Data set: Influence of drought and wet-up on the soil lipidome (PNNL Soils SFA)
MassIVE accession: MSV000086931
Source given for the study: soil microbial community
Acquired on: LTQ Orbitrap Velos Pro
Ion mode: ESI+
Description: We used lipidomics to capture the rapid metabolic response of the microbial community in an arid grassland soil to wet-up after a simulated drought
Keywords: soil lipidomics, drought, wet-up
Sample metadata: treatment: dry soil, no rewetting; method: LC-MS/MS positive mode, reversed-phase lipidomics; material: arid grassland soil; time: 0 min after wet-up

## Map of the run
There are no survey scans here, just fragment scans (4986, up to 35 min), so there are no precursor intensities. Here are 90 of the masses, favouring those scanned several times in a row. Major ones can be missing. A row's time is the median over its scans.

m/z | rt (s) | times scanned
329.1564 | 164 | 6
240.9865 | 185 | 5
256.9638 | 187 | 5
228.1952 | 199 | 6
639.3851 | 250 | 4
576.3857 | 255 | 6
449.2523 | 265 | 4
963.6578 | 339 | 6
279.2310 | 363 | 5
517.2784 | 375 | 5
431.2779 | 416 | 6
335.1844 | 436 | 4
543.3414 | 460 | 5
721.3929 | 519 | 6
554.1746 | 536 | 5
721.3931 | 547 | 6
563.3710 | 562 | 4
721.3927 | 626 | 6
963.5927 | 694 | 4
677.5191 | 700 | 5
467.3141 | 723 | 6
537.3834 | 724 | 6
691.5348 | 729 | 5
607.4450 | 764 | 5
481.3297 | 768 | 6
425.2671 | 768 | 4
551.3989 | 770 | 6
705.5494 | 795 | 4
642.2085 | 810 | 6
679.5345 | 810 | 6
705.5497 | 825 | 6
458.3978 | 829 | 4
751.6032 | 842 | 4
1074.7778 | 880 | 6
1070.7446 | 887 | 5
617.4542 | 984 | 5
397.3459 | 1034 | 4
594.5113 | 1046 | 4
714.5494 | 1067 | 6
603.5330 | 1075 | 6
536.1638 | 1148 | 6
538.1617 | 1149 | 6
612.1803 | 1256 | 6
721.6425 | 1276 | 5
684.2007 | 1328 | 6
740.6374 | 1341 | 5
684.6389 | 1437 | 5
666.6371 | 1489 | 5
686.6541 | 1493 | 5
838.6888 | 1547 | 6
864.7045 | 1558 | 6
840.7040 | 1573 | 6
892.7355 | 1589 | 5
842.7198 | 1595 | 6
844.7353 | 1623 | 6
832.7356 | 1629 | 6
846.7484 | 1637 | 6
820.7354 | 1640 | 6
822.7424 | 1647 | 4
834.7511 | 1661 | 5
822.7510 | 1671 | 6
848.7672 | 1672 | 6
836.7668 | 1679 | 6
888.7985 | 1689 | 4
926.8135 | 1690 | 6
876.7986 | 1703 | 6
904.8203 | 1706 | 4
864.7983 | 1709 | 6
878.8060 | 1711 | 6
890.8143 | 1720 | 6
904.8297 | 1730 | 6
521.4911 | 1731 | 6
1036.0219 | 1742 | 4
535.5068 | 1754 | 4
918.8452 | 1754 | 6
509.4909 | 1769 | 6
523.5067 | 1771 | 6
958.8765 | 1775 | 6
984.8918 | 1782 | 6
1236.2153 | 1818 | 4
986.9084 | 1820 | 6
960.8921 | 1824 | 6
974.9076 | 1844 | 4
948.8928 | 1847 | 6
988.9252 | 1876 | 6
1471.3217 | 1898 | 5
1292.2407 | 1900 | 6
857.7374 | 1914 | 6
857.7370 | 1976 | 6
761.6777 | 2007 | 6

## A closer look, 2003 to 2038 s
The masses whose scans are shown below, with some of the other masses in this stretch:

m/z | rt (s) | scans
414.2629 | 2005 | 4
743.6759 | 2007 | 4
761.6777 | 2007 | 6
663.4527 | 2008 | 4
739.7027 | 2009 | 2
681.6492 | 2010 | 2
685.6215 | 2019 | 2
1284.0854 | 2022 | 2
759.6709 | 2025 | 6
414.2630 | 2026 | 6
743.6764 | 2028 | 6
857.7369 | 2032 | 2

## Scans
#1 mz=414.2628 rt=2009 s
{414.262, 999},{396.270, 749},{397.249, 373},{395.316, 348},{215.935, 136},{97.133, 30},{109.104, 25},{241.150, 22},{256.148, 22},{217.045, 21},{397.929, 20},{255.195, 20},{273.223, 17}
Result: Composition C25H36NO4+; not identified further. A better scan would help confirm this. Much of the strong signal is not assigned to this ion.

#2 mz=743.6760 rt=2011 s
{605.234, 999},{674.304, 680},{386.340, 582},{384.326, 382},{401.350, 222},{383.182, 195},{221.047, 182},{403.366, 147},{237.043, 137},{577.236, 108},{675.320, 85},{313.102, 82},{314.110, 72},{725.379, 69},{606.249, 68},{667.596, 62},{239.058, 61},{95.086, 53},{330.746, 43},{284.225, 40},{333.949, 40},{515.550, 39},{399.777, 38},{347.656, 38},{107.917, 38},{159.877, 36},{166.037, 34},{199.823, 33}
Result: Tentative composition C49H88N2NaO+. A better scan would help confirm this.

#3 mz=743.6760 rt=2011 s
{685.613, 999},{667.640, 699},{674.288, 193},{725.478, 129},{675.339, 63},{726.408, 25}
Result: Tentative composition C49H88N2NaO+. A better scan would help confirm this.

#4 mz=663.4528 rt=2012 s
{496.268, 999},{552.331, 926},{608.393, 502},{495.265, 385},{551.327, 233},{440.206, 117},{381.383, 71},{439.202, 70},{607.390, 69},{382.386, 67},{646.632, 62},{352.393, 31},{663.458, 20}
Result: Composition C42H64O4P+; not identified further.

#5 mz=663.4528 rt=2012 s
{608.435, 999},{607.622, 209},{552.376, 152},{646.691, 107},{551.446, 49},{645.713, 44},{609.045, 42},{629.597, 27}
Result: Likely Tris(2,4-di-tert-butylphenyl)phosphate, CC(C)(C)c1ccc(OP(=O)(Oc2ccc(C(C)(C)C)cc2C(C)(C)C)Oc2ccc(C(C)(C)C)cc2C(C)(C)C)c(C(C)(C)C)c1 (C42H63O4P, [M+H]+). A better scan would help confirm this.
Assigned peaks:
608.435 C39H61O3P+•
Chance of each structure for C42H63O4P [M+H]+:
Tris(2,4-di-tert-butylphenyl)phosphate, CC(C)(C)c1ccc(OP(=O)(Oc2ccc(C(C)(C)C)cc2C(C)(C)C)Oc2ccc(C(C)(C)C)cc2C(C)(C)C)c(C(C)(C)C)c1 77%
not listed 23%

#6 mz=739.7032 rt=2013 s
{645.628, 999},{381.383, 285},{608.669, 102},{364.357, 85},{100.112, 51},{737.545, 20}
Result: Formula candidates: C49H91N2O2+, score 0.73. Assuming C49H91N2O2+: assigned ions: 645.628 C42H81N2O2+, 608.669 C41H86NO+, 381.383 C24H49N2O+, 364.357 C24H46NO+, 100.112 C6H14N+.

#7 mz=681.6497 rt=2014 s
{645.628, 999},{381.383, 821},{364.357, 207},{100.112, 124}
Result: [M+H]+ of C42H84N2O4; a weak lead is CCCCCCC(O)CCCCCCCCCCC(=O)NCCCCCCNC(=O)CCCCCCCCCCC(O)CCCCCC or something close to it. Class: Fatty Acyls.
Assigned peaks:
100.112 C6H14N+
364.357 C24H46NO+
381.383 C24H49N2O+
645.628 C42H81N2O2+

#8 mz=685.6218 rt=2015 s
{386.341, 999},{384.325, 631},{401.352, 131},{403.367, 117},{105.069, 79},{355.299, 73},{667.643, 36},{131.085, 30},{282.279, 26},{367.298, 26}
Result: Tentative composition C44H81N2O3+.
Assigned peaks:
105.069 C8H9+
355.299 C25H39O+
384.325 C26H42NO+
386.341 C26H44NO+
401.352 C26H45N2O+
403.367 C26H47N2O+
Chance of each structure for C44H80N2O3 [M+H]+:
CCCCCCCCCCCCCCCCCC(=O)NCc1cccc(CNC(=O)CCCCCCCCCCC(O)CCCCCC)c1 15%
CCCCCCCCCCCCCCCCCC(=O)NCc1ccc(CNC(=O)CCCCCCCCCCC(O)CCCCCC)cc1 (in silico) 4%
not listed 81%

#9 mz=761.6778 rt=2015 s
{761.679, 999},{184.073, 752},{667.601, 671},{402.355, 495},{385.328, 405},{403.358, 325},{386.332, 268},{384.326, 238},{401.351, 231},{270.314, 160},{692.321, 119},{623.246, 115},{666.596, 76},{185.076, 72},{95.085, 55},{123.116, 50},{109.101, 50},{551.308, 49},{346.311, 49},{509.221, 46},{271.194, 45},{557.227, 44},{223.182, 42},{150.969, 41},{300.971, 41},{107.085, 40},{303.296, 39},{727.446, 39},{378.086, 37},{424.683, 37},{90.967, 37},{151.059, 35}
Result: Small ions: 123.116 C9H15+, 109.101 C8H13+, 107.085 C8H11+, 95.085 C7H11+.

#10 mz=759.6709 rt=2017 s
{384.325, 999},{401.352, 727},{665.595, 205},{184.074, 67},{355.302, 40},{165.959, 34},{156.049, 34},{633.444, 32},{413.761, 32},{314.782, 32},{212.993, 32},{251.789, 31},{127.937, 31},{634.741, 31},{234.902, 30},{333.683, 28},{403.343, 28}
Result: Formula candidates: C44H92N2O5P+, score 0.21.

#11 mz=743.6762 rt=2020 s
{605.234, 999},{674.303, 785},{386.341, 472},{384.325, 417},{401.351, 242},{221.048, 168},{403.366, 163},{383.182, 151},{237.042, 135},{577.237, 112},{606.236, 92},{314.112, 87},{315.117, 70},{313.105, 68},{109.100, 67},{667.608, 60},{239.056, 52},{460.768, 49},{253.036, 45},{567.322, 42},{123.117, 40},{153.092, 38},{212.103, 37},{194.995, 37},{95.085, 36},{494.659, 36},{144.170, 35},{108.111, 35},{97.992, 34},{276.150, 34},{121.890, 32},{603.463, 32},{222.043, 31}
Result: Tentative composition C49H88N2NaO+. A better scan would help confirm this.

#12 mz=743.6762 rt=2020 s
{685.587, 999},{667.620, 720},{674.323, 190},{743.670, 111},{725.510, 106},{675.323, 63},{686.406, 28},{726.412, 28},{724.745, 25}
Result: Tentative composition C49H88N2NaO+. A better scan would help confirm this. Much of the strong signal is not assigned to this ion.

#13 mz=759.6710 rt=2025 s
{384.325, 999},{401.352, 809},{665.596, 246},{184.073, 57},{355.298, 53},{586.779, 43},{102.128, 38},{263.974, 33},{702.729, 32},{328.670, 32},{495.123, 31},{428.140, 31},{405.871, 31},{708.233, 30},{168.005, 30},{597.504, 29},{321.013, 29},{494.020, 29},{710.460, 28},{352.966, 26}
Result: Formula candidates: C44H92N2O5P+, score 0.21.

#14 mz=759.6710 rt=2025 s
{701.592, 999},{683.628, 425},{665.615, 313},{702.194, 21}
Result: Formula candidates: C44H92N2O5P+, score 0.12.

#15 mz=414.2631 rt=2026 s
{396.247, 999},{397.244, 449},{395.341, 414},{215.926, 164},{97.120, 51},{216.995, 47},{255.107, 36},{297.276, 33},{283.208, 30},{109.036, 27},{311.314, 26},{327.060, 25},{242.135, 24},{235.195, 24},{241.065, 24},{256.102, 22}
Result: Composition C25H36NO4+; not identified further. A better scan would help confirm this.

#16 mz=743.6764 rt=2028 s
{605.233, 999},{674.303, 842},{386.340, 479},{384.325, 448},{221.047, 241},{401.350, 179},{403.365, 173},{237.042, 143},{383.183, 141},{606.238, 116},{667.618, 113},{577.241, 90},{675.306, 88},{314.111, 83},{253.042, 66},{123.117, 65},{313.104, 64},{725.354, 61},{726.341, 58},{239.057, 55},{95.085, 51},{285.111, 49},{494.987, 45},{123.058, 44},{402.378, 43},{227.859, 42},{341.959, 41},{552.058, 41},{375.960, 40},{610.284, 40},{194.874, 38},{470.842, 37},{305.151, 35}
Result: Small ions: 123.117 C9H15+, 95.085 C7H11+.

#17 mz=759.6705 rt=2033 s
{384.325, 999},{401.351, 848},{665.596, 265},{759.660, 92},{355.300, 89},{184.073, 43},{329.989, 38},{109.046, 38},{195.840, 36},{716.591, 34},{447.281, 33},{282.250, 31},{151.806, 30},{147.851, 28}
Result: Formula candidates: C44H92N2O5P+, score 0.17.

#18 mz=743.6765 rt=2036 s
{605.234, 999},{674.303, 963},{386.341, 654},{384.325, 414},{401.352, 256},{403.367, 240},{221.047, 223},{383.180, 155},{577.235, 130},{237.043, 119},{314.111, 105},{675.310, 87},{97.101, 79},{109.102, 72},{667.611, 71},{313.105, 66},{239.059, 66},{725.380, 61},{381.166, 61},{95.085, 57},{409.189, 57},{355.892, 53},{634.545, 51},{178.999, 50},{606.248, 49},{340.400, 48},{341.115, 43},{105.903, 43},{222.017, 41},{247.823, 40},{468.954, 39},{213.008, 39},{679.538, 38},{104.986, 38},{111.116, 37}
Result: Small ions: 97.101 C7H13+, 95.085 C7H11+.

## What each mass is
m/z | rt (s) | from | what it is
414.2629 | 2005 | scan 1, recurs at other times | probably C25H36NO4+ (the spectrum may be mixed) (perhaps background, or a peak's tail)
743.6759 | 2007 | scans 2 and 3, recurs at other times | tentatively C49H88N2NaO+ (perhaps background, or a peak's tail)
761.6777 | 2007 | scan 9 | unknown
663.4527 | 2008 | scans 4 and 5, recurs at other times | likely Tris(2,4-di-tert-butylphenyl)phosphate, C42H63O4P [M+H]+, usually a lab contaminant (perhaps background, or a peak's tail)
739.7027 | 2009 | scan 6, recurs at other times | unknown (perhaps background, or a peak's tail)
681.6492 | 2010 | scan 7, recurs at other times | tentatively CCCCCCC(O)CCCCCCCCCCC(=O)NCCCCCCNC(=O)CCCCCCCCCCC(O)CCCCCC or an isomer, C42H84N2O4 [M+H]+, usually a lab contaminant (perhaps background, or a peak's tail)
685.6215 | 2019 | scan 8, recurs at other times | tentatively C44H81N2O3+ (perhaps background, or a peak's tail)
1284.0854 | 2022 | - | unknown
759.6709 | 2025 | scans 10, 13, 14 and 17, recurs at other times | unknown (perhaps background, or a peak's tail)
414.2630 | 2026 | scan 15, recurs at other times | probably C25H36NO4+ (perhaps background, or a peak's tail)
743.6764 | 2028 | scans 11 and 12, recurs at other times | tentatively C49H88N2NaO+ (perhaps background, or a peak's tail)
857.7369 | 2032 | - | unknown